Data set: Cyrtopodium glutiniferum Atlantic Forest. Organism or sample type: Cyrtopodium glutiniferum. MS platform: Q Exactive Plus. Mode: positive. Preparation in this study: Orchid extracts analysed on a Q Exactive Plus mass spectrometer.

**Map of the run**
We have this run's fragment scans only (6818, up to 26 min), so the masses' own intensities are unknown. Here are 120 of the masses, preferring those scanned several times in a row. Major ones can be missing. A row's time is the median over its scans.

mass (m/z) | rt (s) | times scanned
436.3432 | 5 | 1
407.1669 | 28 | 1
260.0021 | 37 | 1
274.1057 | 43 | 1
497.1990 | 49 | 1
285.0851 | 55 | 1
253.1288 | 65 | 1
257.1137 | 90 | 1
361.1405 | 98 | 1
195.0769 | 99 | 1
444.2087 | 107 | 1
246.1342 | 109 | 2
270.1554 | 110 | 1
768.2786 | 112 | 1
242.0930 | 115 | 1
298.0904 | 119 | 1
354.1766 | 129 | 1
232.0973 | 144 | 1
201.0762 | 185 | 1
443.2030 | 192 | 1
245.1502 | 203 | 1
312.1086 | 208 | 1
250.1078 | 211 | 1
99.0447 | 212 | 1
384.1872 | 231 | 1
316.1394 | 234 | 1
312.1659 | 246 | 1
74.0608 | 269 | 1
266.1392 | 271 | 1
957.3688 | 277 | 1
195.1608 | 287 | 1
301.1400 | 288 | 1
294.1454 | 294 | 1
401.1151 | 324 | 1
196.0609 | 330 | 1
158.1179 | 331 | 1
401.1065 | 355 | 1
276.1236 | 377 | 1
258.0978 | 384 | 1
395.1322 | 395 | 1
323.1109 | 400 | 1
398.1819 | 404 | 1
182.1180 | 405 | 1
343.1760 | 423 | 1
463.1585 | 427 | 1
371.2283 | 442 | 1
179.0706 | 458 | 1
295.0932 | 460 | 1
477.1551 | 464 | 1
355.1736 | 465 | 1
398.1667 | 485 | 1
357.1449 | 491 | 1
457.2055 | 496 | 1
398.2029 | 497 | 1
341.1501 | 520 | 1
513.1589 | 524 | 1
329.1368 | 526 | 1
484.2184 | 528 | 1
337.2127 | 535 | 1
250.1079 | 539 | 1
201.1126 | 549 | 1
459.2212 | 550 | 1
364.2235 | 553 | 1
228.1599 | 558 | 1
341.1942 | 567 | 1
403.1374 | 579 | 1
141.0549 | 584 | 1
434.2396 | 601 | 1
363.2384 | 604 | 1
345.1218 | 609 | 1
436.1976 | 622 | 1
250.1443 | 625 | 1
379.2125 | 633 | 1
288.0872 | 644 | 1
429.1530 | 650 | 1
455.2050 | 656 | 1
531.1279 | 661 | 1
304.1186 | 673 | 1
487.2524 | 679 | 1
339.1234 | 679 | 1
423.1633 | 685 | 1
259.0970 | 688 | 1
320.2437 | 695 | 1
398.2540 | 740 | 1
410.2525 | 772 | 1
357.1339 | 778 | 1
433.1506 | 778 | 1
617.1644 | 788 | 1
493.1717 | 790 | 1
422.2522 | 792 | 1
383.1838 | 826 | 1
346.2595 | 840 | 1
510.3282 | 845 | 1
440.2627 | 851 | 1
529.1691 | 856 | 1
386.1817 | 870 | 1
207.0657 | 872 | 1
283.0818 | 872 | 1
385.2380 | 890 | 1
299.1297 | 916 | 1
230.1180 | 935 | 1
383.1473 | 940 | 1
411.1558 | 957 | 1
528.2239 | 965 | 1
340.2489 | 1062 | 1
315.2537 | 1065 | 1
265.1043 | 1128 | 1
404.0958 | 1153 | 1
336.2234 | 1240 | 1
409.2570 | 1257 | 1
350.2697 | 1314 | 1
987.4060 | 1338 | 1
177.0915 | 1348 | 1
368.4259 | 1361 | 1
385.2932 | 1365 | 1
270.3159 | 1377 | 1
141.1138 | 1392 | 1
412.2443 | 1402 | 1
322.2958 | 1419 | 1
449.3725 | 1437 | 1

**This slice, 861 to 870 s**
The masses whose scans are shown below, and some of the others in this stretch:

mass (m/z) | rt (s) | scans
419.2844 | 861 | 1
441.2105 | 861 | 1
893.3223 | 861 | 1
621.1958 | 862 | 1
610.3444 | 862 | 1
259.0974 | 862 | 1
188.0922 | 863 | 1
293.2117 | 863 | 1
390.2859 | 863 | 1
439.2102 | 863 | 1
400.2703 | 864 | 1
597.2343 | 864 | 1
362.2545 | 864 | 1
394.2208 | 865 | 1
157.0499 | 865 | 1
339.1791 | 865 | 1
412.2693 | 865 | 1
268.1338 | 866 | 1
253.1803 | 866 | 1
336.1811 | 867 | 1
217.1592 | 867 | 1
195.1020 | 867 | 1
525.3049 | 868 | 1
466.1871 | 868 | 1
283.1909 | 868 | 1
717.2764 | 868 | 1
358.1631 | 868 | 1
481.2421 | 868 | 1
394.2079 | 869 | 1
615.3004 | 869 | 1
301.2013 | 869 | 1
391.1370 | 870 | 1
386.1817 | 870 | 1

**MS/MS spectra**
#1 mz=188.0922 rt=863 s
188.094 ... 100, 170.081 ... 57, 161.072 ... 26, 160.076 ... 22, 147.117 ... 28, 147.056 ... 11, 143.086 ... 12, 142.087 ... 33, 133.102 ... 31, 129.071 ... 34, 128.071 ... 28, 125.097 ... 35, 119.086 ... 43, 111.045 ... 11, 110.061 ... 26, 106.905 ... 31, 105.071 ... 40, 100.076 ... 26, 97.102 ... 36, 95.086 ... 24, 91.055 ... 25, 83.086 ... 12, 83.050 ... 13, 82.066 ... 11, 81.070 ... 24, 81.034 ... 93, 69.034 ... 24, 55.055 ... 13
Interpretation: Losses from the precursor: H2O to 170.081, CH2O2 to 142.087, C2H4O2 to 128.071. Small ions: 128.071 C6H10NO2+, 125.097 C8H13O+, 119.086 C9H11+, 111.045 C6H7O2+, 110.061 C6H8NO+, 100.076 C5H10NO+, 83.086 C6H11+, 83.050 C5H7O+, 82.066 C5H8N+, 81.070 C6H9+, 81.034 C5H5O+, 69.034 C4H5O+.

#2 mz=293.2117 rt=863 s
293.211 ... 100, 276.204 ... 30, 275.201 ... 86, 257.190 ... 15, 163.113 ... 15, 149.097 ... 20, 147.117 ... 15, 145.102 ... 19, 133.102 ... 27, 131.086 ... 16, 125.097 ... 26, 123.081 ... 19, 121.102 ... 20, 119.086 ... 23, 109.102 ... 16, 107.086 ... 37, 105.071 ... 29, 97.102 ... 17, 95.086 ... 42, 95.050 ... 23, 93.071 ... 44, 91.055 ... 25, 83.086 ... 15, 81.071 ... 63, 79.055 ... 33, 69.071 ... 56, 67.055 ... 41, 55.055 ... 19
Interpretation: Composition C18H29O3+; not identified further.
Annotated peaks: 55.055 C4H7+ | 67.055 C5H7+ | 69.071 C5H9+ | 79.055 C6H7+ | 81.071 C6H9+ | 83.086 C6H11+ | 91.055 C7H7+ | 93.071 C7H9+ | 95.050 C6H7O+ | 95.086 C7H11+ | 97.102 C7H13+ | 105.071 C8H9+ | 107.086 C8H11+ | 109.102 C8H13+ | 119.086 C9H11+ | 121.102 C9H13+ | 123.081 C8H11O+ | 125.097 C8H13O+ | 131.086 C10H11+ | 133.102 C10H13+ | 145.102 C11H13+ | 147.117 C11H15+ | 149.097 C10H13O+ | 163.113 C11H15O+ | 257.190 C18H25O+ loss of 2 H2O | 293.211 C18H29O3+ (precursor)

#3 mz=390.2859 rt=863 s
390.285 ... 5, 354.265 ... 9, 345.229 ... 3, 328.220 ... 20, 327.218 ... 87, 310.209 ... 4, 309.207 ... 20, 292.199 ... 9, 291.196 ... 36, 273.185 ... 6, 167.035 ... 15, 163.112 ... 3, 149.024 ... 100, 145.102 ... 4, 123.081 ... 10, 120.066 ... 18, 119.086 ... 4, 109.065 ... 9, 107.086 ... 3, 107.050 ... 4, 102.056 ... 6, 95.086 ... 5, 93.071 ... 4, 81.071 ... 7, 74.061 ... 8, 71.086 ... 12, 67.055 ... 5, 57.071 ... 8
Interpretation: Best ion formula, uncertain: C20H40NO6+. This scan alone may not settle the call.
Annotated peaks: 57.071 C4H9+ | 67.055 C5H7+ | 71.086 C5H11+ | 74.061 C3H8NO+ | 81.071 C6H9+ | 93.071 C7H9+ | 95.086 C7H11+ | 102.056 C4H8NO2+ | 107.050 C7H7O+ | 109.065 C7H9O+ | 120.066 C4H10NO3+ | 123.081 C8H11O+ | 149.024 C8H5O3+ | 167.035 C8H7O4+ | 273.185 C18H25O2+ | 291.196 C18H27O3+ | 327.218 C18H31O5+ | 354.265 C20H36NO4+ loss of 2 H2O | 390.285 C20H40NO6+ (precursor)

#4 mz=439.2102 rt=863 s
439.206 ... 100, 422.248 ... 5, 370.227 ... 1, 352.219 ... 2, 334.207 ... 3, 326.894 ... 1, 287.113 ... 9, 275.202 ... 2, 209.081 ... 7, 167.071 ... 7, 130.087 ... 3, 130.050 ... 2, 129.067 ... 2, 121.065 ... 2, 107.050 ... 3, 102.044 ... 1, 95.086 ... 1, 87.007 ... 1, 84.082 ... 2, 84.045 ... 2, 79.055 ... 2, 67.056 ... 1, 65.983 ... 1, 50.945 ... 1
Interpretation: Small ions: 130.087 C6H12NO2+, 130.050 C5H8NO3+, 129.067 C5H9N2O2+, 121.065 C8H9O+, 107.050 C7H7O+, 95.086 C7H11+, 84.082 C5H10N+, 84.045 C4H6NO+, 79.055 C6H7+.

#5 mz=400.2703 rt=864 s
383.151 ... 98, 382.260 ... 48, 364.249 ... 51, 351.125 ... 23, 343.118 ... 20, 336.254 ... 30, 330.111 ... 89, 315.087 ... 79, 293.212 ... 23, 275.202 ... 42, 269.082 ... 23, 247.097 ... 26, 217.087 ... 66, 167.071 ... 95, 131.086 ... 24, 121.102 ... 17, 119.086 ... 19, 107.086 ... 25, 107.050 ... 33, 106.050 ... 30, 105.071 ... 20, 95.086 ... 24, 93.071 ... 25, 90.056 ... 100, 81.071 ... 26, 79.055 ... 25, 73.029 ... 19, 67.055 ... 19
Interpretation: Composition C21H38NO6+; not identified further.
Annotated peaks: 67.055 C5H7+ | 73.029 C3H5O2+ | 79.055 C6H7+ | 81.071 C6H9+ | 90.056 C3H8NO2+ | 93.071 C7H9+ | 95.086 C7H11+ | 105.071 C8H9+ | 106.050 C3H8NO3+ | 107.050 C7H7O+ | 107.086 C8H11+ | 119.086 C9H11+ | 121.102 C9H13+ | 131.086 C10H11+ | 167.071 C9H11O3+ | 217.087 C13H13O3+ | 275.202 C18H27O2+ | 293.212 C18H29O3+ | 336.254 C20H34NO3+ loss of CH2O2 + H2O | 364.249 C21H34NO4+ loss of 2 H2O | 382.260 C21H36NO5+ loss of H2O

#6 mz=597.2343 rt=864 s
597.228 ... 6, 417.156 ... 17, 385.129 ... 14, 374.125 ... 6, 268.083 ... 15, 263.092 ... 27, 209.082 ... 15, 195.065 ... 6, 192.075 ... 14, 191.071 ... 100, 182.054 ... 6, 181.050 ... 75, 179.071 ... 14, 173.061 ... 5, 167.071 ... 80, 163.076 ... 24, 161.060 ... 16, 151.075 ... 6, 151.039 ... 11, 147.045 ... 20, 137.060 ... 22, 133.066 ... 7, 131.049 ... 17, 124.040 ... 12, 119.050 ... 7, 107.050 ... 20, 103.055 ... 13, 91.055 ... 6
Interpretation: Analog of HDPP-syringaresinol (COc1cc(C(=O)C(CO)Oc2c(OC)cc(C3OCC4C(c5cc(OC)c(O)c(OC)c5)OCC34)cc2OC)cc(OC)c1O); mass difference -46.0055, -CH2O2. Ion C32H37O11+, neutral C32H36O11. The link is tentative.
Annotated peaks: 91.055 C7H7+ | 103.055 C8H7+ | 107.050 C7H7O+ | 119.050 C8H7O+ | 131.049 C9H7O+ | 133.066 C9H9O+ | 137.060 C8H9O2+ | 151.039 C8H7O3+ | 161.060 C10H9O2+ | 163.076 C10H11O2+ | 167.071 C9H11O3+ | 173.061 C11H9O2+ | 179.071 C10H11O3+ | 181.050 C9H9O4+ | 191.071 C11H11O3+ | 195.065 C10H11O4+ | 209.082 C11H13O4+ | 263.092 C14H15O5+ | 385.129 C21H21O7+ | 417.156 C22H25O8+

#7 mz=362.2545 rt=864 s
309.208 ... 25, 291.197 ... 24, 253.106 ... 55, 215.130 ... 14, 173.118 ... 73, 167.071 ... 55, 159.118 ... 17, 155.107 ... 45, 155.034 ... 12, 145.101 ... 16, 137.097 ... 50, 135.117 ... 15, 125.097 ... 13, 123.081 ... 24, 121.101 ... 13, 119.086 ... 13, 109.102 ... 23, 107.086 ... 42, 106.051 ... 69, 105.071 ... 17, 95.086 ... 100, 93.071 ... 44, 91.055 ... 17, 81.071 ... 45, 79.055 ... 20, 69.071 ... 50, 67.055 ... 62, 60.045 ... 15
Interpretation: Best ion formula, uncertain: C18H36NO6+.
Annotated peaks: 60.045 C2H6NO+ | 67.055 C5H7+ | 69.071 C5H9+ | 79.055 C6H7+ | 81.071 C6H9+ | 91.055 C7H7+ | 93.071 C7H9+ | 95.086 C7H11+ | 105.071 C8H9+ | 106.051 C3H8NO3+ | 107.086 C8H11+ | 109.102 C8H13+ | 119.086 C9H11+ | 121.101 C9H13+ | 123.081 C8H11O+ | 125.097 C8H13O+ | 135.117 C10H15+ | 137.097 C9H13O+ | 145.101 C11H13+ | 155.107 C9H15O2+ | 159.118 C12H15+ | 167.071 C9H11O3+ | 173.118 C9H17O3+ | 215.130 C11H19O4+ | 291.197 C18H27O3+ | 309.208 C18H29O4+ loss of 2 H2O + NH3

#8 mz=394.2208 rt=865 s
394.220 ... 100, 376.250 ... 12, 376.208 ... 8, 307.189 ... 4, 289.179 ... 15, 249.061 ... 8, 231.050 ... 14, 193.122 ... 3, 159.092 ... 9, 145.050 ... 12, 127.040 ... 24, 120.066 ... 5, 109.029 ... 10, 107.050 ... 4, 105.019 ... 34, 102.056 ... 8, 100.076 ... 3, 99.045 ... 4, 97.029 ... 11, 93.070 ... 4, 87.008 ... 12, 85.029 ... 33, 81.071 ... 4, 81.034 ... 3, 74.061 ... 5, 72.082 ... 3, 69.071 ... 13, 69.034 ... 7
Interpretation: C19H33NNaO6+; most likely C19H33NO6 as [M+Na]+. No structure assigned. This scan alone may not settle the call.
Annotated peaks: 69.034 C4H5O+ | 69.071 C5H9+ | 72.082 C4H10N+ | 74.061 C3H8NO+ | 81.034 C5H5O+ | 81.071 C6H9+ | 85.029 C4H5O2+ | 87.008 C3H3O3+ | 93.070 C7H9+ | 97.029 C5H5O2+ | 99.045 C5H7O2+ | 100.076 C5H10NO+ | 102.056 C4H8NO2+ | 105.019 C3H5O4+ | 107.050 C7H7O+ | 109.029 C6H5O2+ | 120.066 C4H10NO3+ | 127.040 C6H7O3+ | 145.050 C6H9O4+ | 289.179 C16H26NaO3+ | 394.220 C19H33NNaO6+ (precursor)

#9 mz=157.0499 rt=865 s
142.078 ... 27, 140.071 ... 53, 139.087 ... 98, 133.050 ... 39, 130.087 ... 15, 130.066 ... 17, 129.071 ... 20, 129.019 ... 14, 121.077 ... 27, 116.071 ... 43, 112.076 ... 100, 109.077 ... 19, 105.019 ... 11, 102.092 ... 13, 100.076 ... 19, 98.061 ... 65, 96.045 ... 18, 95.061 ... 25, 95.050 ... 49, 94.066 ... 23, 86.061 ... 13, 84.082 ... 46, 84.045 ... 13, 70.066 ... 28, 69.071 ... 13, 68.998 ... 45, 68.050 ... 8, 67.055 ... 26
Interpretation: Losses from the precursor: C2H4 to 129.019. Small ions: 129.019 C5H5O4+, 105.019 C3H5O4+, 96.045 C5H6NO+, 95.050 C6H7O+, 94.066 C6H8N+, 84.045 C4H6NO+, 69.071 C5H9+.

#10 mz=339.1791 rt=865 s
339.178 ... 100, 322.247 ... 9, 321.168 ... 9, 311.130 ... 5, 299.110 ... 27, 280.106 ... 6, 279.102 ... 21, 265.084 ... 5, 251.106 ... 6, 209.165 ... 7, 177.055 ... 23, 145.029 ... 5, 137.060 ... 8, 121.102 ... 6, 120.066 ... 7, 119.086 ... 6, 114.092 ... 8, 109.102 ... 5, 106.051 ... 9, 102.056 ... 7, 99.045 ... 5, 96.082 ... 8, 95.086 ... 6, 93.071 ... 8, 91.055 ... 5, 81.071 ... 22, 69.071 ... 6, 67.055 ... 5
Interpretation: Small ions: 121.102 C9H13+, 120.066 C4H10NO3+, 119.086 C9H11+, 114.092 C6H12NO+, 109.102 C8H13+, 106.051 C3H8NO3+, 102.056 C4H8NO2+, 99.045 C5H7O2+, 96.082 C6H10N+, 95.086 C7H11+, 93.071 C7H9+, 91.055 C7H7+, 81.071 C6H9+, 69.071 C5H9+.

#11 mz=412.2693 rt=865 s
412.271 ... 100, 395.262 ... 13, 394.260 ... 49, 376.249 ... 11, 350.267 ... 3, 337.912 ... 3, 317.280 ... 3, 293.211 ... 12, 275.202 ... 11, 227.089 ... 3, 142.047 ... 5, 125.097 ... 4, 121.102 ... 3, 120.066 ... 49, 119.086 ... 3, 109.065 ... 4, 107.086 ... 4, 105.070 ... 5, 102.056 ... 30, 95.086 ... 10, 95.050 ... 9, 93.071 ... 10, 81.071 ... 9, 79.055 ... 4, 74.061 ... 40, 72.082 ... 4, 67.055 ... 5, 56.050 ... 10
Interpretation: Composition C22H38NO6+; not identified further.
Annotated peaks: 56.050 C3H6N+ | 67.055 C5H7+ | 72.082 C4H10N+ | 74.061 C3H8NO+ | 79.055 C6H7+ | 81.071 C6H9+ | 93.071 C7H9+ | 95.050 C6H7O+ | 95.086 C7H11+ | 102.056 C4H8NO2+ | 105.070 C8H9+ | 107.086 C8H11+ | 109.065 C7H9O+ | 119.086 C9H11+ | 120.066 C4H10NO3+ | 121.102 C9H13+ | 125.097 C8H13O+ | 275.202 C18H27O2+ | 394.260 C22H36NO5+ loss of H2O | 412.271 C22H38NO6+ (precursor)

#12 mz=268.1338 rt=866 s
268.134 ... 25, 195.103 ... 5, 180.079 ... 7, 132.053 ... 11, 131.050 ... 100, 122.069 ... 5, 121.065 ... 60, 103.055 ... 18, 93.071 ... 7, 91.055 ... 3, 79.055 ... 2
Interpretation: Composition C17H18NO2+; not identified further.
Annotated peaks: 93.071 C7H9+ | 103.055 C8H7+ | 121.065 C8H9O+ | 131.050 C9H7O+ | 268.134 C17H18NO2+ (precursor)

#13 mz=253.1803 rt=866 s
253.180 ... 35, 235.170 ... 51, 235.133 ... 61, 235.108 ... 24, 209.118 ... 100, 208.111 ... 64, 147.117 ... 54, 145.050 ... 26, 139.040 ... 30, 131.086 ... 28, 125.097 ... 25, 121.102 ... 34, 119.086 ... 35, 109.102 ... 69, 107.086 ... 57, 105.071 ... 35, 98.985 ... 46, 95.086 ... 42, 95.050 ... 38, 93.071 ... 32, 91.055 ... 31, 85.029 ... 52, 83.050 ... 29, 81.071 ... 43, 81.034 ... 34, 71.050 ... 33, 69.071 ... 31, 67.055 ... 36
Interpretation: C15H25O3+; most likely C15H24O3 as [M+H]+. No structure assigned.
Annotated peaks: 67.055 C5H7+ | 69.071 C5H9+ | 71.050 C4H7O+ | 81.034 C5H5O+ | 81.071 C6H9+ | 83.050 C5H7O+ | 85.029 C4H5O2+ | 91.055 C7H7+ | 93.071 C7H9+ | 95.050 C6H7O+ | 95.086 C7H11+ | 105.071 C8H9+ | 107.086 C8H11+ | 109.102 C8H13+ | 119.086 C9H11+ | 121.102 C9H13+ | 125.097 C8H13O+ | 131.086 C10H11+ | 139.040 C7H7O3+ | 147.117 C11H15+ | 209.118 C12H17O3+ loss of C3H8 | 235.170 C15H23O2+ loss of H2O | 253.180 C15H25O3+ (precursor)

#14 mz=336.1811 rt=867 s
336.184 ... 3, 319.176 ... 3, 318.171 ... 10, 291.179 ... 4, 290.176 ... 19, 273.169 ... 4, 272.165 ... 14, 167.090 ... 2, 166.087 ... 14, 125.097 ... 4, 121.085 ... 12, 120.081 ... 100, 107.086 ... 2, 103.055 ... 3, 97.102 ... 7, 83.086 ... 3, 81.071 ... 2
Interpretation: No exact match. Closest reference: 3-hydroxynonanoyl phenylalanine, CCCCCCC(O)CC(=O)NC(Cc1ccccc1)C(=O)O ([M+H]+ 322.2013), shifted by +13.9793 (+O -H2). Likely C18H25NO5, observed as [M+H]+. The scaffold is a hypothesis.
Annotated peaks: 81.071 C6H9+ | 97.102 C7H13+ | 120.081 C8H10N+ | 125.097 C8H13O+ | 166.087 C9H12NO2+ | 272.165 C17H22NO2+ loss of CH2O2 + H2O | 290.176 C17H24NO3+ loss of CH2O2 | 318.171 C18H24NO4+ loss of H2O | 336.184 C18H26NO5+ (precursor)

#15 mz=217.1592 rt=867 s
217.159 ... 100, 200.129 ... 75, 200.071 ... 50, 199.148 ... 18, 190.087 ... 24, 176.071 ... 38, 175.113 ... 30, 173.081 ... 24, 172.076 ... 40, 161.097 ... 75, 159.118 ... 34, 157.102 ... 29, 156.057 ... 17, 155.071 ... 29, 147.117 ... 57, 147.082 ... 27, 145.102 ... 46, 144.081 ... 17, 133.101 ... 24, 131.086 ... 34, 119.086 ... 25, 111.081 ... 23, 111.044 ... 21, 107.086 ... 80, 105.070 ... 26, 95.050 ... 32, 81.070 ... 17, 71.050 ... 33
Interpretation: Losses from the precursor: H2O to 199.148, C3H6 to 175.113, C4H8 to 161.097. Small ions: 161.097 C11H13O+, 159.118 C12H15+, 157.102 C12H13+, 147.117 C11H15+, 145.102 C11H13+, 144.081 C10H10N+, 133.101 C10H13+, 131.086 C10H11+, 119.086 C9H11+, 111.081 C7H11O+, 107.086 C8H11+, 105.070 C8H9+, 95.050 C6H7O+, 81.070 C6H9+, 71.050 C4H7O+.

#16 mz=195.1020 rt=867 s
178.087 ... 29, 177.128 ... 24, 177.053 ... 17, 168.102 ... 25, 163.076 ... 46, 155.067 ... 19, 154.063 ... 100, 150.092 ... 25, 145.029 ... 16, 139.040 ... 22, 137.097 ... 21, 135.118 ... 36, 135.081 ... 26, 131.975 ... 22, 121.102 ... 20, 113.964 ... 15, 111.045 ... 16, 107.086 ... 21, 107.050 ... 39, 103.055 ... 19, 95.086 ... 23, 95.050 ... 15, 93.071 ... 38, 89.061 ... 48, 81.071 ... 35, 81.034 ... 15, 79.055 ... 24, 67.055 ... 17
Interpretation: Composition C11H15O3+; not identified further.
Annotated peaks: 67.055 C5H7+ | 79.055 C6H7+ | 81.034 C5H5O+ | 81.071 C6H9+ | 93.071 C7H9+ | 95.050 C6H7O+ | 95.086 C7H11+ | 103.055 C8H7+ loss of C3H8O3 | 107.050 C7H7O+ loss of C4H8O2 | 107.086 C8H11+ loss of C3H4O3 | 111.045 C6H7O2+ loss of C5H8O | 121.102 C9H13+ loss of C2H2O3 | 135.081 C9H11O+ loss of C2H4O2 | 137.097 C9H13O+ loss of C2H2O2 | 139.040 C7H7O3+ loss of C4H8 | 154.063 C8H10O3+• | 163.076 C10H11O2+ loss of CH4O

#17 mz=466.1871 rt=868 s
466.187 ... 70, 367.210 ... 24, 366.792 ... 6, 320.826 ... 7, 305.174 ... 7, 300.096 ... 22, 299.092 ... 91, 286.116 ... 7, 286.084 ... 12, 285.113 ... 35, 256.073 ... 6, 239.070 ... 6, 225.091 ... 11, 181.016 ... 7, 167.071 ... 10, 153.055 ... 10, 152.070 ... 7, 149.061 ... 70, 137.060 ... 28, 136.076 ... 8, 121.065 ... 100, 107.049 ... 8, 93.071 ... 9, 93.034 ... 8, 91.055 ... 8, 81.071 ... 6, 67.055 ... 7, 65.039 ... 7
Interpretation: Composition C26H28NO7+; not identified further.
Annotated peaks: 65.039 C5H5+ | 67.055 C5H7+ | 81.071 C6H9+ | 91.055 C7H7+ | 93.034 C6H5O+ | 93.071 C7H9+ | 107.049 C7H7O+ | 121.065 C8H9O+ | 136.076 C8H10NO+ | 137.060 C8H9O2+ | 149.061 C9H9O2+ | 153.055 C8H9O3+ | 167.071 C9H11O3+ | 225.091 C15H13O2+ | 285.113 C17H17O4+ | 286.084 C16H14O5+• | 299.092 C17H15O5+ | 466.187 C26H28NO7+ (precursor)

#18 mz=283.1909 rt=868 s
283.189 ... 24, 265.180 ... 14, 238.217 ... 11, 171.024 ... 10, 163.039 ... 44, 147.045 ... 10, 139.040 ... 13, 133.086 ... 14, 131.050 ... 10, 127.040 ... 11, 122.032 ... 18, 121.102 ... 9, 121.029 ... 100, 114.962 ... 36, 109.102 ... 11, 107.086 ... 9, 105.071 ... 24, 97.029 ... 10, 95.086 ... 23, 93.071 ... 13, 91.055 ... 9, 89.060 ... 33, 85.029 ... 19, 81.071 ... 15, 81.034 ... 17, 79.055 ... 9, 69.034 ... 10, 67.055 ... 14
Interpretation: C16H27O4+; most likely C16H26O4 as [M+H]+. No structure assigned.
Annotated peaks: 67.055 C5H7+ | 69.034 C4H5O+ | 79.055 C6H7+ | 81.034 C5H5O+ | 81.071 C6H9+ | 85.029 C4H5O2+ | 91.055 C7H7+ | 93.071 C7H9+ | 95.086 C7H11+ | 97.029 C5H5O2+ | 105.071 C8H9+ | 107.086 C8H11+ | 109.102 C8H13+ | 121.029 C7H5O2+ | 121.102 C9H13+ | 127.040 C6H7O3+ | 131.050 C9H7O+ | 139.040 C7H7O3+ | 147.045 C9H7O2+ | 283.189 C16H27O4+ (precursor)

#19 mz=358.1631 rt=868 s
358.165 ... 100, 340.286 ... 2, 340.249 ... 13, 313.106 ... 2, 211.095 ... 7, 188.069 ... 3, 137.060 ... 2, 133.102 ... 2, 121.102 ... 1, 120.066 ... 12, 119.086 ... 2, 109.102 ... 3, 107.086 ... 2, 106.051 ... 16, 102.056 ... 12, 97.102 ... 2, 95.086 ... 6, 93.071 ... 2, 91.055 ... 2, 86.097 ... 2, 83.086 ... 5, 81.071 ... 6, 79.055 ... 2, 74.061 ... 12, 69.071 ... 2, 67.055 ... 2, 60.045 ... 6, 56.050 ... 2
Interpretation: Appears at about the same time as scan 14, and together they fit one molecule, C18H25NO5, as [M+H]+ there and [M+Na]+ here. That would make the ion C18H25NNaO5+.
Possible structures for C18H25NO5 [M+Na]+ (probability): 9-[[(1S)-1-carboxy-2-phenylethyl]amino]-9-oxononanoic acid, O=C(O)CCCCCCCC(=O)NC(Cc1ccccc1)C(=O)O (in silico): 0.10 | something else: 0.90
Annotated peaks: 56.050 C3H6N+ | 60.045 C2H6NO+ | 67.055 C5H7+ | 69.071 C5H9+ | 74.061 C3H8NO+ | 79.055 C6H7+ | 81.071 C6H9+ | 83.086 C6H11+ | 86.097 C5H12N+ | 91.055 C7H7+ | 93.071 C7H9+ | 95.086 C7H11+ | 97.102 C7H13+ | 102.056 C4H8NO2+ | 106.051 C3H8NO3+ | 107.086 C8H11+ | 109.102 C8H13+ | 119.086 C9H11+ | 120.066 C4H10NO3+ | 121.102 C9H13+ | 133.102 C10H13+ | 137.060 C8H9O2+ | 188.069 C9H11NNaO2+ | 211.095 C9H16NaO4+ | 313.106 C16H18NaO5+ loss of C2H7N | 358.165 C18H25NNaO5+ (precursor)

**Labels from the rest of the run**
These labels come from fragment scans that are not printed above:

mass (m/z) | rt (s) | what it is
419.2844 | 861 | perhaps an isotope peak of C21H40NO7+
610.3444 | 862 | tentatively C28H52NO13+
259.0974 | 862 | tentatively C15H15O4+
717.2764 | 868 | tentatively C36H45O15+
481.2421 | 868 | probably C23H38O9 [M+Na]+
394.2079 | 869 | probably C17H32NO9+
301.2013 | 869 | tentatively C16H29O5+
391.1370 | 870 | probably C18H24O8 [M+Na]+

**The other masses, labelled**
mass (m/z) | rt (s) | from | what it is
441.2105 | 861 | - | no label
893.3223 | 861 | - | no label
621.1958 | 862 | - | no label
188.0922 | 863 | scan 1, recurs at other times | no label (perhaps background, or a peak's tail)
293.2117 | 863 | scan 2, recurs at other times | C18H29O3+ (perhaps background, or a peak's tail)
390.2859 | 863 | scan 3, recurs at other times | tentatively C20H40NO6+ (perhaps background, or a peak's tail)
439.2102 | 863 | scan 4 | no label
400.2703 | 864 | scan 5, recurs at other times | C21H38NO6+ (perhaps background, or a peak's tail)
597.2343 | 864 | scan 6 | C32H37O11+
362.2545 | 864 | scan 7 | tentatively C18H36NO6+
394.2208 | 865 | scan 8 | probably C19H33NO6 [M+Na]+
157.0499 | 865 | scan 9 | no label
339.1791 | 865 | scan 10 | no label
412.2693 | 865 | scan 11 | C22H38NO6+
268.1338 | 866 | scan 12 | C17H18NO2+
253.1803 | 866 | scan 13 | probably C15H24O3 [M+H]+
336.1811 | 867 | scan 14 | probably C18H25NO5 [M+H]+
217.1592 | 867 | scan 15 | no label
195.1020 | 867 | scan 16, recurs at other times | C11H15O3+ (perhaps background, or a peak's tail)
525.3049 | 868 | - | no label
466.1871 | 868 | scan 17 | C26H28NO7+
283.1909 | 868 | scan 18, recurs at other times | probably C16H26O4 [M+H]+ (perhaps background, or a peak's tail)
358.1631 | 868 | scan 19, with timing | probably [M+Na]+ of the molecule that gives 336.1811 (C18H25NO5)
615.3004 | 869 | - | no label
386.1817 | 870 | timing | probably [M+NH4]+ of the molecule that gives 391.1370 (C18H24O8)

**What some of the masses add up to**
- At 867 s, 2 masses probably come from one molecule, C18H25NO5: 336.1811 [M+H]+ and 358.1631 [M+Na]+.
- At 870 s, 2 masses probably come from one molecule, C18H24O8: 391.1370 [M+Na]+ and 386.1817 [M+NH4]+.